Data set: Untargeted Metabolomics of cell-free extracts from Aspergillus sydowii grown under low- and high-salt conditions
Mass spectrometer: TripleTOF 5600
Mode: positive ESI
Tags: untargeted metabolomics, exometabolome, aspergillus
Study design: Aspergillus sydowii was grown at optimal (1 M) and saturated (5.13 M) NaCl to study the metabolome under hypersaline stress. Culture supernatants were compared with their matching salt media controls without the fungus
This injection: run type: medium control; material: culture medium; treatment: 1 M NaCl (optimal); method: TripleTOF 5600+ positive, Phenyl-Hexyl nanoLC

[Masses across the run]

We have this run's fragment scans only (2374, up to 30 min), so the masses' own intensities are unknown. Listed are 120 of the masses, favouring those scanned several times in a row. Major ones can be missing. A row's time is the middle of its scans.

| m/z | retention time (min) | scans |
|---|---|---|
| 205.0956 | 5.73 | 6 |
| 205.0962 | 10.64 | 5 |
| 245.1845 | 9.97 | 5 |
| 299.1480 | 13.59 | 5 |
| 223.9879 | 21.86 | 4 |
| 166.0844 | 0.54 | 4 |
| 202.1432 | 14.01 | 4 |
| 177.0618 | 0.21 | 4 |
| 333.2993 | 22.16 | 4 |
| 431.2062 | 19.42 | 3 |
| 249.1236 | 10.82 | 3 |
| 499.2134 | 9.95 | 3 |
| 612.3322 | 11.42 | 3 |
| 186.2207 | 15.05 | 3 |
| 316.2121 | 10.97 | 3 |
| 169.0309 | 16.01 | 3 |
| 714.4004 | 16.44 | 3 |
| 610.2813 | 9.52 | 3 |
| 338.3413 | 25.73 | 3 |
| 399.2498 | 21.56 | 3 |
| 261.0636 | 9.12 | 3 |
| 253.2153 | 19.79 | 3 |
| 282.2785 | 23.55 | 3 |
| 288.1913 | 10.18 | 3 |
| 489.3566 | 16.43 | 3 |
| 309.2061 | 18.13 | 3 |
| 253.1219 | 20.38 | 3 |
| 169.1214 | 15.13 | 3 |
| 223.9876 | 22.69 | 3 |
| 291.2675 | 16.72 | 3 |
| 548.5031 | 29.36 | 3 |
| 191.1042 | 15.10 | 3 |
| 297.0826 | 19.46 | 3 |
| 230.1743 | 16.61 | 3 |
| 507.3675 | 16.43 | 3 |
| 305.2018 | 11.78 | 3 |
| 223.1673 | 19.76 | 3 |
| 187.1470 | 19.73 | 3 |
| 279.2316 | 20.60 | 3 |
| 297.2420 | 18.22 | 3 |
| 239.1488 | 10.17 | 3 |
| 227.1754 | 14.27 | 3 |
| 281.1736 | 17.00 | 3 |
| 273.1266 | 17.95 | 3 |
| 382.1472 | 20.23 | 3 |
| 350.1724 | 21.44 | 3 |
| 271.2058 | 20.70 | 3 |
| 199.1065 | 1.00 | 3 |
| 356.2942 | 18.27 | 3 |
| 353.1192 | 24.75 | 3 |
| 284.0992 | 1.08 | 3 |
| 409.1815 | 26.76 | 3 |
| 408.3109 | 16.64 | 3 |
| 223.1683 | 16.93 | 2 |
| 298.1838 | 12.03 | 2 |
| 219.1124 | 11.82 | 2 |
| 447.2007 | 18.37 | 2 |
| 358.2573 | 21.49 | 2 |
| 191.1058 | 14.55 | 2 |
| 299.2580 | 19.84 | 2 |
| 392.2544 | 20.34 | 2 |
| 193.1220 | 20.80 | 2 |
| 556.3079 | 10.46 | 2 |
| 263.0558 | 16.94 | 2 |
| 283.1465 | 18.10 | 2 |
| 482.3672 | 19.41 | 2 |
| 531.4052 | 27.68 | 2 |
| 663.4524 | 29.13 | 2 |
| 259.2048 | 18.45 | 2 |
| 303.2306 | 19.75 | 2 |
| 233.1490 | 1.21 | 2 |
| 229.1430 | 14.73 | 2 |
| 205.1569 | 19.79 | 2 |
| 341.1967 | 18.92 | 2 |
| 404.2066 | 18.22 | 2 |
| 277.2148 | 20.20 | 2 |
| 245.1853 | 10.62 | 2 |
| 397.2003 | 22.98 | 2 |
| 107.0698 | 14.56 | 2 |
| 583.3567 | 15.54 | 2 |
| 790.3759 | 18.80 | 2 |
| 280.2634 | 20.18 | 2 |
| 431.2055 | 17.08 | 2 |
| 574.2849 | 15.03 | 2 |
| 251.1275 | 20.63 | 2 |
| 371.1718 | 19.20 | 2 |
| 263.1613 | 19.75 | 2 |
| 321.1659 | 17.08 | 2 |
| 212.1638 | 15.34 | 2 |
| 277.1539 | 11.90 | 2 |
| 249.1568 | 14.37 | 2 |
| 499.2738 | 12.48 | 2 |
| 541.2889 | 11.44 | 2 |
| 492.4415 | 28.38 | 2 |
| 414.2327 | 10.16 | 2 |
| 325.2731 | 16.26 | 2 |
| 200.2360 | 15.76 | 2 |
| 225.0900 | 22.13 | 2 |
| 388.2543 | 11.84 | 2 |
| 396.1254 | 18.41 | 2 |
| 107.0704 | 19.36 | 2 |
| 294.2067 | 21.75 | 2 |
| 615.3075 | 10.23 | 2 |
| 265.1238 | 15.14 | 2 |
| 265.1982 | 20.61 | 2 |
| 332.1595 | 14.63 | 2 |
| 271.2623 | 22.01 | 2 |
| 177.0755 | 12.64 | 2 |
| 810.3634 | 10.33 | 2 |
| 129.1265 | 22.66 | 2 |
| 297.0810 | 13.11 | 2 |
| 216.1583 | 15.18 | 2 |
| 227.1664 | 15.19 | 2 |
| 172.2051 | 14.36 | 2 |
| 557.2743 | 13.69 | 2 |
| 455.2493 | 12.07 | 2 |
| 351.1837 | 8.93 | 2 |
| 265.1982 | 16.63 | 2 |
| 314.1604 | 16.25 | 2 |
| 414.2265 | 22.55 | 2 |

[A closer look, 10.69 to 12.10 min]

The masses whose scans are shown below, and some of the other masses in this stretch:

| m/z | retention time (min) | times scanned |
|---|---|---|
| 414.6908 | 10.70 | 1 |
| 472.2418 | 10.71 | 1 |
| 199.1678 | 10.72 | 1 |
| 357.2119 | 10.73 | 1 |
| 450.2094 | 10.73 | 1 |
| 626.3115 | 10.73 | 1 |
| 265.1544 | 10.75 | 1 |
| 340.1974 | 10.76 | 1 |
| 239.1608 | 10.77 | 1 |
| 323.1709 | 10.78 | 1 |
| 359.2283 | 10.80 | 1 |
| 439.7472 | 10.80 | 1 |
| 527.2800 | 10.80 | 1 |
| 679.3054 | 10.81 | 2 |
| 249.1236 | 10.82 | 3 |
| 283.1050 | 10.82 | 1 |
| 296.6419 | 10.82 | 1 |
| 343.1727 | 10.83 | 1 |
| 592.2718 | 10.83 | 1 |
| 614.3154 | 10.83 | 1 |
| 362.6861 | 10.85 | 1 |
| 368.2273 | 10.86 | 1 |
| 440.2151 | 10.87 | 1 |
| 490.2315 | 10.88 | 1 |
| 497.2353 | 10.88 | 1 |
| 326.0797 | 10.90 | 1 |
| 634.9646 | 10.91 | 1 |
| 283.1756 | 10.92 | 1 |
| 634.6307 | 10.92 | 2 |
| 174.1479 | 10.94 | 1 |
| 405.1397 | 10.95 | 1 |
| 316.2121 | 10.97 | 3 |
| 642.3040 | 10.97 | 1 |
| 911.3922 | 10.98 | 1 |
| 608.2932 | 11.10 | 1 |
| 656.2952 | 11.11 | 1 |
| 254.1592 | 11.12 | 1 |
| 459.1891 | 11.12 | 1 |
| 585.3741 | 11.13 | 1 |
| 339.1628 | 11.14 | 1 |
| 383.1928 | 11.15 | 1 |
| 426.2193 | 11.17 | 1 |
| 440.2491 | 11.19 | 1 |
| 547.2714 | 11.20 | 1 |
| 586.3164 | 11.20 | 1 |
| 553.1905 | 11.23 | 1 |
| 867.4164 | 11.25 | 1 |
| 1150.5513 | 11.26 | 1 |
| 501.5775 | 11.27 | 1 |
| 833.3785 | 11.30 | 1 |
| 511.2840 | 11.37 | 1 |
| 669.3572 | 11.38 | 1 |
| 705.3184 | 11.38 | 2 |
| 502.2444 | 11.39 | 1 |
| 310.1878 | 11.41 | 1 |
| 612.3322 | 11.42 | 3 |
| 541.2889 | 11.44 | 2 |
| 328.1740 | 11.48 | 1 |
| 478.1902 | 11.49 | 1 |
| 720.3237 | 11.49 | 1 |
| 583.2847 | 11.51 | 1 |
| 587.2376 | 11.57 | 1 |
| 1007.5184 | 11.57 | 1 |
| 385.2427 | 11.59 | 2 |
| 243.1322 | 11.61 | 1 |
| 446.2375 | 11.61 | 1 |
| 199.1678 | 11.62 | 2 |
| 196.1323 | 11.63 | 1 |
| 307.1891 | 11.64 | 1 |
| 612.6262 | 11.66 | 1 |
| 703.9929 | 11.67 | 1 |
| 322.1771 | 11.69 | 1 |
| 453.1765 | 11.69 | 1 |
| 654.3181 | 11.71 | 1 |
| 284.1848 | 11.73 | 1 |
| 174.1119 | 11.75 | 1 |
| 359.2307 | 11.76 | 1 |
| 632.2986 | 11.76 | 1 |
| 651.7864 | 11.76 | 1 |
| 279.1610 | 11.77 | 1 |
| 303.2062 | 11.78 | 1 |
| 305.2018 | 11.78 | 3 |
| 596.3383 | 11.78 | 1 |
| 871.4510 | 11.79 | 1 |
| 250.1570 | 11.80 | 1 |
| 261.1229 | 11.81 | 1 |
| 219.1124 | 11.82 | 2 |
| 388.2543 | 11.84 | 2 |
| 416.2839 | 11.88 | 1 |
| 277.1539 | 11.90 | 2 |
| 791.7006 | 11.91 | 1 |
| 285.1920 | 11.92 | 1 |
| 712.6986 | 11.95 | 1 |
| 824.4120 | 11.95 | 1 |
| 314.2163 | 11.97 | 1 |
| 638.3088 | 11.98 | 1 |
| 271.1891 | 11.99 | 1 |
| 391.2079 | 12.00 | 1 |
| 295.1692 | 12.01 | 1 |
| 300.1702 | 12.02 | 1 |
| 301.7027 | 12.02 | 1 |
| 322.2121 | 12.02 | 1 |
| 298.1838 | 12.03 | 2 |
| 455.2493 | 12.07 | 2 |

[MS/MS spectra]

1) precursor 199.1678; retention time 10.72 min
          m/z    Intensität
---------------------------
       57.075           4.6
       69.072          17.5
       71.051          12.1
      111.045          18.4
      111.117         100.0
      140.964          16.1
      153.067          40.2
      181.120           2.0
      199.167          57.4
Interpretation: Fragments with one fitting formula: 111.117 C8H15+.

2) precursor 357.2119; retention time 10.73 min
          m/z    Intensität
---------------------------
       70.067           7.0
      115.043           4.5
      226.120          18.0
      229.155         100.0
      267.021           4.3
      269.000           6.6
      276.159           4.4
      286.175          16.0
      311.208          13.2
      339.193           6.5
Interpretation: Losses from the precursor: CH2O2 to 311.208. [M+H]+ of C16H28N4O5; a weak lead is CCC(C)C(NC(=O)C1CCCN1C(=O)CNC(=O)C(C)N)C(=O)O or something close to it. Likely class: Polypeptides.
Structure candidates for C16H28N4O5 [M+H]+, most likely first:
  0.33 CCC(C)C(NC(=O)C1CCCN1C(=O)CNC(=O)C(C)N)C(=O)O
  0.04 CC(C)CC(NC(=O)C1CCCN1C(=O)CNC(=O)C(C)N)C(=O)O (in silico)
  0.63 something else

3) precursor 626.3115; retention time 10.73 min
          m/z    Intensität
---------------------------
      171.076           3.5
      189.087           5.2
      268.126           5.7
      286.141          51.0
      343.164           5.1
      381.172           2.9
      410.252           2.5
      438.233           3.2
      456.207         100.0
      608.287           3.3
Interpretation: Ion formula probably C27H44N7O10+.

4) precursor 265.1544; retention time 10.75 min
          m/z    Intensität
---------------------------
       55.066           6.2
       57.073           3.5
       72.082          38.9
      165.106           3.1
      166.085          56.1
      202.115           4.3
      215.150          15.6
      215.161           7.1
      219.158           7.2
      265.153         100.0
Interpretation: [M+H]+ of C14H20N2O3; a weak lead is Valylphenylalanine, CC(C)C(N)C(=O)NC(Cc1ccccc1)C(=O)O or something close to it.

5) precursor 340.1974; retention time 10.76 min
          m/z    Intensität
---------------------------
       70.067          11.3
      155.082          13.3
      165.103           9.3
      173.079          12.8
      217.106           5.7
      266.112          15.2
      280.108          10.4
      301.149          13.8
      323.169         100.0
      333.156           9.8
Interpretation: Losses from the precursor: NH3 to 323.169. Fragments with one fitting formula: 70.067 C4H8N+.

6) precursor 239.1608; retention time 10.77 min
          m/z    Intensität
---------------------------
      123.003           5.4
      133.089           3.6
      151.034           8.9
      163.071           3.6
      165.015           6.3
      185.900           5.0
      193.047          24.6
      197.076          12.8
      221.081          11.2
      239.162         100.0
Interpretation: Unassigned.

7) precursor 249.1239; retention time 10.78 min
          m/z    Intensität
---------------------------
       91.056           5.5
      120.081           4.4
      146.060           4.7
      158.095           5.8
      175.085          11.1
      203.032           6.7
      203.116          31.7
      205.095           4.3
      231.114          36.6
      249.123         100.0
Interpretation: Probably not a sample metabolite as such: calcium adduct ion, CaC9H23NO4+.

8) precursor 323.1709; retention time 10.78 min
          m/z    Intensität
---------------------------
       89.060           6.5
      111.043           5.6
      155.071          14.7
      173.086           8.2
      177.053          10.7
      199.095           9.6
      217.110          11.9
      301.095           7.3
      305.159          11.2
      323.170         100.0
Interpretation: Losses from the precursor: H2O to 305.159. Fragments with one fitting formula: 89.060 C4H9O2+. Often a marker: 89.060 (polyethylene glycol unit); isomers are possible. Tentative formulas, best first: C15H23N4O4+ 0.09.

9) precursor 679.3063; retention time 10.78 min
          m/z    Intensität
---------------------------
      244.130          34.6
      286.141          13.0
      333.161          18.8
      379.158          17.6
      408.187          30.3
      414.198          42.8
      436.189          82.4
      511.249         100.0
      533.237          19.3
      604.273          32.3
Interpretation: Losses from the precursor: C2H5NO2 to 604.273. Ion formula probably C29H43N8O11+. A better scan would help confirm this.

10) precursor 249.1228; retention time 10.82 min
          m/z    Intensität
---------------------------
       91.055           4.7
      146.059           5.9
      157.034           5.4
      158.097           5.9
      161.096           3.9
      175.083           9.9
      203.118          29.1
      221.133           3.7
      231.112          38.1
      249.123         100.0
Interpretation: Probably not a sample metabolite as such: calcium adduct ion, CaC9H23NO4+.

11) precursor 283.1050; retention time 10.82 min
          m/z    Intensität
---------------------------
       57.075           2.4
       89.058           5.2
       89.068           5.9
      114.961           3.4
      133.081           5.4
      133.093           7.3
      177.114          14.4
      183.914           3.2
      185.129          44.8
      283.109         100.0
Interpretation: Ion formula probably C14H16N2NaO3+. A better scan would help confirm this.

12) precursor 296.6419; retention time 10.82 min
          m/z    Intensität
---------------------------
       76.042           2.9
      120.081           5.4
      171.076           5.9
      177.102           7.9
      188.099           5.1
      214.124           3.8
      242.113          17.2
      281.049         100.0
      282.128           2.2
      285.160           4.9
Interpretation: Reads as siloxane background ion.

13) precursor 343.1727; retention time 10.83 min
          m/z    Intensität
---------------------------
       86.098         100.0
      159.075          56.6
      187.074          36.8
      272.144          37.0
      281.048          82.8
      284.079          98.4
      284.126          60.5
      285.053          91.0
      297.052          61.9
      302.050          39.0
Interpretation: Fragments with one fitting formula: 86.098 C5H12N+. Often a marker: 86.098 (leucine or isoleucine immonium); isomers are possible.

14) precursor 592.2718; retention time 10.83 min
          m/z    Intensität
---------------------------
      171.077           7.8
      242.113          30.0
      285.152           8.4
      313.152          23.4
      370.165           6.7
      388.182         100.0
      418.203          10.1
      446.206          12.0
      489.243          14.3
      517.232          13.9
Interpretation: Ion C26H38N7O9+, likely [M+H]+ of C26H37N7O9; structure open. A better scan would help confirm this.
Structure candidates for C26H37N7O9 [M+H]+, most likely first:
  0.10 CC(NC(=O)CNC(=O)C1CC(O)CN1C(=O)C(Cc1ccccc1)NC(=O)CN)C(=O)NC(C)C(=O)NCC(=O)O (in silico)
  0.90 something else

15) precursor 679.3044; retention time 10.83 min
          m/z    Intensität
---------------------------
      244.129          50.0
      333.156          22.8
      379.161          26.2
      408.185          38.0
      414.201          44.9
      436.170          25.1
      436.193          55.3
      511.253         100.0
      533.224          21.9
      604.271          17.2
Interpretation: Losses from the precursor: C2H5NO2 to 604.271. Ion C29H43N8O11+, likely [M+H]+ of C29H42N8O11; structure open. A better scan would help confirm this.

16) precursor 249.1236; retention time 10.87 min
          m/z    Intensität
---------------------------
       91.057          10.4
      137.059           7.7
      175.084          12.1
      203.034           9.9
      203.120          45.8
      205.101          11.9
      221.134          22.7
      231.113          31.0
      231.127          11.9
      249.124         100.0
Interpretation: Probably not a sample metabolite as such: calcium adduct ion, CaC9H23NO4+.

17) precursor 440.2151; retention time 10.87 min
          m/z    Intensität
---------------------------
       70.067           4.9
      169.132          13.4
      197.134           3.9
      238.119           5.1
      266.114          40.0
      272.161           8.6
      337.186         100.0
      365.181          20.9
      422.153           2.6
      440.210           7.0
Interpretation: Losses from the precursor: C2H5NO2 to 365.181. Ion formula probably C19H30N5O7+. A better scan would help confirm this.
Structure candidates for C19H29N5O7 [M+H]+, most likely first:
  0.12 CC(C)C(NC(=O)C1CCCN1C(=O)CNC(=O)C1CCC(=O)N1)C(=O)NCC(=O)O (in silico)
  0.88 something else

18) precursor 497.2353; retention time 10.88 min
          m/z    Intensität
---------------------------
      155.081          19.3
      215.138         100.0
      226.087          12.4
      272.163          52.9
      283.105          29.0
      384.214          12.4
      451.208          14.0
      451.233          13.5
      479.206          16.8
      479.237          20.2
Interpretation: Losses from the precursor: CH2O2 to 451.233.

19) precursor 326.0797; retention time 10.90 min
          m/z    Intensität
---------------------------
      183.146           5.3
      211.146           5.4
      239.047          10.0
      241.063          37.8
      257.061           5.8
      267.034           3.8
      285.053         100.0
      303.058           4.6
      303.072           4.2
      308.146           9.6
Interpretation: Tentative formulas, best first: C21H12NO3+ 0.51; C13H16N3O5S+ 0.20.

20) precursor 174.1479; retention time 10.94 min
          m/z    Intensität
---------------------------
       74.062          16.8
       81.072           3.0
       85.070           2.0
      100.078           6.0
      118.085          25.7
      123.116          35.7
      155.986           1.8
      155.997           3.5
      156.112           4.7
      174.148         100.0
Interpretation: Losses from the precursor: C4H8 to 118.085. Ion formula C9H20NO2+; adduct and structure open.

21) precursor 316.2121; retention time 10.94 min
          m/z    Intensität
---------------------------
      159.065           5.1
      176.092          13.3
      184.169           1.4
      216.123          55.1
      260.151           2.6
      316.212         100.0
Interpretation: [M+H]+ of C16H29NO5; best candidate, uncertain: COC(=O)CCC(=O)OCCN1C(C)(C)CC(O)CC1(C)C.
Structure candidates for C16H29NO5 [M+H]+, most likely first:
  0.64 COC(=O)CCC(=O)OCCN1C(C)(C)CC(O)CC1(C)C
  0.06 C=C(CC(=O)OC)OOCCN1C(C)(C)CC(O)CC1(C)C
  0.03 COC(=O)CCC(=O)OCCN1C(C)(C)CCC(O)C1(C)C
  0.27 something else

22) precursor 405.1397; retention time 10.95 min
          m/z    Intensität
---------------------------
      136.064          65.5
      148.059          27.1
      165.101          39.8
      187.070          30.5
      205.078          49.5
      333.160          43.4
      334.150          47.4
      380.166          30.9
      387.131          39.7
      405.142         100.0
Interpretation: Losses from the precursor: H2O to 387.131. Tentative formulas, best first: C21H22N2NaO5+ 0.51.

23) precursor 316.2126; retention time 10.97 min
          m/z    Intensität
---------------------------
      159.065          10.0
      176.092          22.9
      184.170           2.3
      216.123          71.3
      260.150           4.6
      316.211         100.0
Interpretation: [M+H]+ of C16H29NO5; best candidate, uncertain: COC(=O)CCC(=O)OCCN1C(C)(C)CC(O)CC1(C)C.
Structure candidates for C16H29NO5 [M+H]+, most likely first:
  0.64 COC(=O)CCC(=O)OCCN1C(C)(C)CC(O)CC1(C)C
  0.06 C=C(CC(=O)OC)OOCCN1C(C)(C)CC(O)CC1(C)C
  0.03 COC(=O)CCC(=O)OCCN1C(C)(C)CCC(O)C1(C)C
  0.27 something else

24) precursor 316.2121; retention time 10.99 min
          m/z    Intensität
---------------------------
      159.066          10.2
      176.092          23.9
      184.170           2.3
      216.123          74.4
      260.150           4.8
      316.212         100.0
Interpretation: [M+H]+ of C16H29NO5; best candidate, uncertain: COC(=O)CCC(=O)OCCN1C(C)(C)CC(O)CC1(C)C.
Structure candidates for C16H29NO5 [M+H]+, most likely first:
  0.64 COC(=O)CCC(=O)OCCN1C(C)(C)CC(O)CC1(C)C
  0.06 C=C(CC(=O)OC)OOCCN1C(C)(C)CC(O)CC1(C)C
  0.03 COC(=O)CCC(=O)OCCN1C(C)(C)CCC(O)C1(C)C
  0.27 something else

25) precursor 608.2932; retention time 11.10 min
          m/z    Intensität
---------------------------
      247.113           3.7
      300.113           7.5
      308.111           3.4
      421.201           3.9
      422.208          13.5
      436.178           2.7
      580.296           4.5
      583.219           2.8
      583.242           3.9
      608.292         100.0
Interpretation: Losses from the precursor: CO to 580.296.

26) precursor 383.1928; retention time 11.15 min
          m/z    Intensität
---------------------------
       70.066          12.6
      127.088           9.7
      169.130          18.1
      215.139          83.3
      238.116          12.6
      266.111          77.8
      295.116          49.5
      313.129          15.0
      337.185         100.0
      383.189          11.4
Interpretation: Losses from the precursor: CH2O2 to 337.185. Ion C17H27N4O6+, likely [M+H]+ of C17H26N4O6; structure open.
Structure candidates, most likely first:
  0.19 CC(C)C(NC(=O)C1CCCN1C(=O)CNC(=O)C1CCC(=O)N1)C(=O)O as [M+H]+ (in silico)
  0.03 CC(C)C(NC(=O)C1CCCN1C(=O)CNC(=O)C(N)CCC(=O)O)C(=O)O as [M+H-H2O]+ (in silico)
  0.78 something else

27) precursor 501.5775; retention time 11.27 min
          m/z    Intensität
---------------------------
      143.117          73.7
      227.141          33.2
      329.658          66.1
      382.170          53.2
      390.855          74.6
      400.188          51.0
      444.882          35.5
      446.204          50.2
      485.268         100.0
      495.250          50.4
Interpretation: Unknown.

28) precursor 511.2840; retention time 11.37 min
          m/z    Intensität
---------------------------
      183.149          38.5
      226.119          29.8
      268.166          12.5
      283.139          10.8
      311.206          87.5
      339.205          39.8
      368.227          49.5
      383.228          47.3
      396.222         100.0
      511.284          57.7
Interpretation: Ion C23H39N6O7+, likely [M+H]+ of C23H38N6O7; structure open. Likely class: Polypeptides. A better scan would help confirm this.

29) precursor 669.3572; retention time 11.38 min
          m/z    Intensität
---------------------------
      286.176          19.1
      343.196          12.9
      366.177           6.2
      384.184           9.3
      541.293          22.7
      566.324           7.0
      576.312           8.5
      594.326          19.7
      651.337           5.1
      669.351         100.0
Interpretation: Losses from the precursor: C2H5NO2 to 594.326.

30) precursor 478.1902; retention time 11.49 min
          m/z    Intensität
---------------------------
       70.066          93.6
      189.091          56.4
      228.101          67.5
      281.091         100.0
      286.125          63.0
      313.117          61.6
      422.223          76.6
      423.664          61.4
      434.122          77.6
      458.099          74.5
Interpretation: Fragments with one fitting formula: 70.066 C4H8N+. Often a marker: 70.066 (proline immonium); isomers are possible.

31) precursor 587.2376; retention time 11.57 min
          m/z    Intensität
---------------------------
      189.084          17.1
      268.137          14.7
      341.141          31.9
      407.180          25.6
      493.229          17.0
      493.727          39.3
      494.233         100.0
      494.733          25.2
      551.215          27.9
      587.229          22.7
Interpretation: Losses from the precursor: 2 H2O to 551.215, C6H12O6 to 407.180.

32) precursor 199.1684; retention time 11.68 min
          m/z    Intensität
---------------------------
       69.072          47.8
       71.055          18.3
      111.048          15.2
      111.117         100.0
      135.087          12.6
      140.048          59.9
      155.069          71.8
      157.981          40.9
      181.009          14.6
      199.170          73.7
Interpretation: Ion formula C12H23O2+; adduct and structure open.

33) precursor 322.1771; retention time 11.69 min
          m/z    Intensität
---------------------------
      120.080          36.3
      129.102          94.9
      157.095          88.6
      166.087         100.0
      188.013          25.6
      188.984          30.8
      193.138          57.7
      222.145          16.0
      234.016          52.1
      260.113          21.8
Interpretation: Losses from the precursor: C5H7NO3 to 193.138. Ion formula probably C16H24N3O4+.

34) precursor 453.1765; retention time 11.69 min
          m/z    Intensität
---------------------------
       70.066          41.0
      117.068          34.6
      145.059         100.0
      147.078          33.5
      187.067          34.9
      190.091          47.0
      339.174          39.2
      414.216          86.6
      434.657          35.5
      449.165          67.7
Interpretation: Fragments with one fitting formula: 145.059 C5H9N2O3+, 70.066 C4H8N+. Often a marker: 70.066 (proline immonium); isomers are possible.

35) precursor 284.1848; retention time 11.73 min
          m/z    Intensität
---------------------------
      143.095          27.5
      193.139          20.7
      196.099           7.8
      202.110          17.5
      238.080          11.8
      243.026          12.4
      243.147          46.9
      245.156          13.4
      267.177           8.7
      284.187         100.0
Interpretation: No confident match or formula.

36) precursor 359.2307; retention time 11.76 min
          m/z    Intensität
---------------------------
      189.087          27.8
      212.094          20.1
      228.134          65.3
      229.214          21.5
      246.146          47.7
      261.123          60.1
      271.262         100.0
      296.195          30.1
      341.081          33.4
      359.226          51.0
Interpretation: Ion formula probably C16H31N4O5+. The call may need more than this one scan.
Structure candidates for C16H30N4O5 [M+H]+, most likely first:
  0.12 Ile-Gln-Val, CCC(C)C(N)C(=O)NC(CCC(N)=O)C(=O)NC(C(=O)O)C(C)C
  0.07 Leu-Gln-Val, CC(C)CC(N)C(=O)NC(CCC(N)=O)C(=O)NC(C(=O)O)C(C)C
  0.81 something else

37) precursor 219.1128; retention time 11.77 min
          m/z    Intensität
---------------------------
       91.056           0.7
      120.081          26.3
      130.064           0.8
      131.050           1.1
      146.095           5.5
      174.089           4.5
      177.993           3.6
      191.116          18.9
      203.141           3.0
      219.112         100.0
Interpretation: Ion C12H15N2O2+, likely [M+H]+ of C12H14N2O2; structure open.
Structure candidates for C12H14N2O2 [M+H]+, most likely first:
  0.48 Cyclo(L-Phe-Ala), CC1NC(=O)C(Cc2ccccc2)NC1=O
  0.52 something else

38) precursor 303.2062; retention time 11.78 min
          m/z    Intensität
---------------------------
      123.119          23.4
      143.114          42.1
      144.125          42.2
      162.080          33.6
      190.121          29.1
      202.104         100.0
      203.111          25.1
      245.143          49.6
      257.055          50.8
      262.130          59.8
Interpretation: Ion formula probably C14H28N3O4+. What was isolated is the M+1 isotope of that ion.

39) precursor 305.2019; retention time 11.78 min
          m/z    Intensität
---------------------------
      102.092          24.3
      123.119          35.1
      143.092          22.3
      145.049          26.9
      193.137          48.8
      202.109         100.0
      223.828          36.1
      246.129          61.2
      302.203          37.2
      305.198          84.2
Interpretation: Losses from the precursor: C3H9N to 246.129. Fragments with one fitting formula: 123.119 C9H15+.

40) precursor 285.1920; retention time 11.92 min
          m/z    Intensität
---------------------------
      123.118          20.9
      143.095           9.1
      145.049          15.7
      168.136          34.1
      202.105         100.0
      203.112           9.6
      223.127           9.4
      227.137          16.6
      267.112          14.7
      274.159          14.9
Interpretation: Fragments with one fitting formula: 123.118 C9H15+. Tentative formulas, best first: C13H25N4O3+ 0.73. Top candidate: [M+H]+ of C13H24N4O3.

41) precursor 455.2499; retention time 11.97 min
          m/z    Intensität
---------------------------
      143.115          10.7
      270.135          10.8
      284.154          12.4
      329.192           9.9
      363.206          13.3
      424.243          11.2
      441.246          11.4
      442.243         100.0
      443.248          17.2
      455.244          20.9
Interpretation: Ion formula probably C20H39O11+. A better scan would help confirm this.

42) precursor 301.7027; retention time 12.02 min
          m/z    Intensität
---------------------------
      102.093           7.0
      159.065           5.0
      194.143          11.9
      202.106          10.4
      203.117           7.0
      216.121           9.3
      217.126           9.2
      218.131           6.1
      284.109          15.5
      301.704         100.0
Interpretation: Not annotated.

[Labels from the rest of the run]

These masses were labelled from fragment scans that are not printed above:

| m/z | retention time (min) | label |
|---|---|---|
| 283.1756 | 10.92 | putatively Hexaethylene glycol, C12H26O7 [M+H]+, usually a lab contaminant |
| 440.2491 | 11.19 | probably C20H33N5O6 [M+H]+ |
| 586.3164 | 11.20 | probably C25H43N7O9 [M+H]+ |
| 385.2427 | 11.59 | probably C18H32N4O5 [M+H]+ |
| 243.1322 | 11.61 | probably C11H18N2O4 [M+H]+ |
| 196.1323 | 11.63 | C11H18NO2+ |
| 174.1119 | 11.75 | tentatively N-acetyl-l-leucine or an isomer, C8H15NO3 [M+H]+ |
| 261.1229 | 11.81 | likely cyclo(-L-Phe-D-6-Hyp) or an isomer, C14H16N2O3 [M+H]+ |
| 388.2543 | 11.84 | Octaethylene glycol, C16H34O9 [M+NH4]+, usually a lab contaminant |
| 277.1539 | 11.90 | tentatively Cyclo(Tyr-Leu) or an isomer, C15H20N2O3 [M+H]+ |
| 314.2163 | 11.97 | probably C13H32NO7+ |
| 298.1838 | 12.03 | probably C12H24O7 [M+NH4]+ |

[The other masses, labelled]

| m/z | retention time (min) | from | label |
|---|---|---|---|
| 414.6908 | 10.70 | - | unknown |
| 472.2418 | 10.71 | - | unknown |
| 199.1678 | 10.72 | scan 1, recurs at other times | unknown (perhaps background, or a peak's tail) |
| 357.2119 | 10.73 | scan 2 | tentatively CCC(C)C(NC(=O)C1CCCN1C(=O)CNC(=O)C(C)N)C(=O)O or an isomer, C16H28N4O5 [M+H]+ |
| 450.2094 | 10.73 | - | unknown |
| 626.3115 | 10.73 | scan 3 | tentatively C27H44N7O10+ |
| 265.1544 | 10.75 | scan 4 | tentatively Valylphenylalanine or an isomer, C14H20N2O3 [M+H]+ |
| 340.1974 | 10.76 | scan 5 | unknown |
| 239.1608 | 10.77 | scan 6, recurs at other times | unknown (perhaps background, or a peak's tail) |
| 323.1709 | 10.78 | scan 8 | unknown |
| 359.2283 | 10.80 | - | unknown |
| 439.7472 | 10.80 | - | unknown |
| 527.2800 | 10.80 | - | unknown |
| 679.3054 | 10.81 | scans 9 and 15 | probably C29H42N8O11 [M+H]+ |
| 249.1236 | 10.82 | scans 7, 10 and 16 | probably a calcium adduct ion |
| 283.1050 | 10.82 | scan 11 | tentatively C14H16N2NaO3+ |
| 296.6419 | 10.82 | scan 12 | probably a siloxane background ion |
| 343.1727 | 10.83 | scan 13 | unknown |
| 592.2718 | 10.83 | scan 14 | probably C26H37N7O9 [M+H]+ |
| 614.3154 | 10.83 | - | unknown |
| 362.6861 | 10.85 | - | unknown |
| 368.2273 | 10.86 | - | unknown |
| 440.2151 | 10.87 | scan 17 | tentatively C19H30N5O7+ |
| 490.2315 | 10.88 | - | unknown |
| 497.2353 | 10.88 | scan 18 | unknown |
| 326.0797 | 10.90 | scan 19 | unknown |
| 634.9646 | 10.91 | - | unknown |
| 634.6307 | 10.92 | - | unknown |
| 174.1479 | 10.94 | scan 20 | probably C9H20NO2+ |
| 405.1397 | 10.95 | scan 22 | unknown |
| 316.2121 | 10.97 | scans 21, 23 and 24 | tentatively COC(=O)CCC(=O)OCCN1C(C)(C)CC(O)CC1(C)C, C16H29NO5 [M+H]+, usually a lab contaminant |
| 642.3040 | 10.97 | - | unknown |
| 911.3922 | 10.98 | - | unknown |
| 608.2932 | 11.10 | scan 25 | unknown |
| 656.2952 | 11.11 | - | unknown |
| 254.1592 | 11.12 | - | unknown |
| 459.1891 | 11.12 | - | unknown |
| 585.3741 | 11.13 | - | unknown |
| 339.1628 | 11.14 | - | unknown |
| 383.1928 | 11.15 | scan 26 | probably C17H26N4O6 [M+H]+ |
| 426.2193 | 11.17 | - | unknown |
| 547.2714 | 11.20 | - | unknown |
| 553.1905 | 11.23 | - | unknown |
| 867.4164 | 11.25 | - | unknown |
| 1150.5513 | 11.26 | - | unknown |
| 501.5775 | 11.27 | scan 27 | unknown |
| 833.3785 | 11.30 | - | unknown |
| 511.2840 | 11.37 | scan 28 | probably C23H38N6O7 [M+H]+ |
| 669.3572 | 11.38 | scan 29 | unknown |
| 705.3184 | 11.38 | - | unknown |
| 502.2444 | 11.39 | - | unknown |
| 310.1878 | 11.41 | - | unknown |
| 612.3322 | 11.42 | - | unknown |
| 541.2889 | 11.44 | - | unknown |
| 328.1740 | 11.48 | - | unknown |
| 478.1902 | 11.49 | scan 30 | unknown |
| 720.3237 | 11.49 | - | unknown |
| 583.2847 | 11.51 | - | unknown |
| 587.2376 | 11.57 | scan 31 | unknown |
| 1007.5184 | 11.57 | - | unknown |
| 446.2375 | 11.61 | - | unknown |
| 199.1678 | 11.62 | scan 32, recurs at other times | probably C12H23O2+ (perhaps background, or a peak's tail) |
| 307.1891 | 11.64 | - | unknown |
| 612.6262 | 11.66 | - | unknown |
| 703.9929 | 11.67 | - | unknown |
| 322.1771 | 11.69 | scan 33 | tentatively C16H24N3O4+ |
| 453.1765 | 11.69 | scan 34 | unknown |
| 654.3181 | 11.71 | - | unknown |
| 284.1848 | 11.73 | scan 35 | unknown |
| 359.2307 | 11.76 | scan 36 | tentatively C16H31N4O5+ |
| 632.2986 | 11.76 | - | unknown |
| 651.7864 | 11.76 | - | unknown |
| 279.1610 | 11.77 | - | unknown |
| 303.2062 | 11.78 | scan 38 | perhaps an isotope peak of C14H28N3O4+ |
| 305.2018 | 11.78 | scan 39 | unknown |
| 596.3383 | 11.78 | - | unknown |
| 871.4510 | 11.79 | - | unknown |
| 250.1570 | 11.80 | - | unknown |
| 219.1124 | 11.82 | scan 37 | probably C12H14N2O2 [M+H]+ |
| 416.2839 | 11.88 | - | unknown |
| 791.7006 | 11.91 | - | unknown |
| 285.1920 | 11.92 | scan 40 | unknown |
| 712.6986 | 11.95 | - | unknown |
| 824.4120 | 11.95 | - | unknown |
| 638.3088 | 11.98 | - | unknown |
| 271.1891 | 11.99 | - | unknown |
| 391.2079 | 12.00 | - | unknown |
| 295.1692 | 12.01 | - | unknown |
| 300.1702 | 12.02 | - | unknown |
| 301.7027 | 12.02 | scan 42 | unknown |
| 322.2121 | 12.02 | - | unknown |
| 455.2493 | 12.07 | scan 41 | tentatively C20H39O11+ |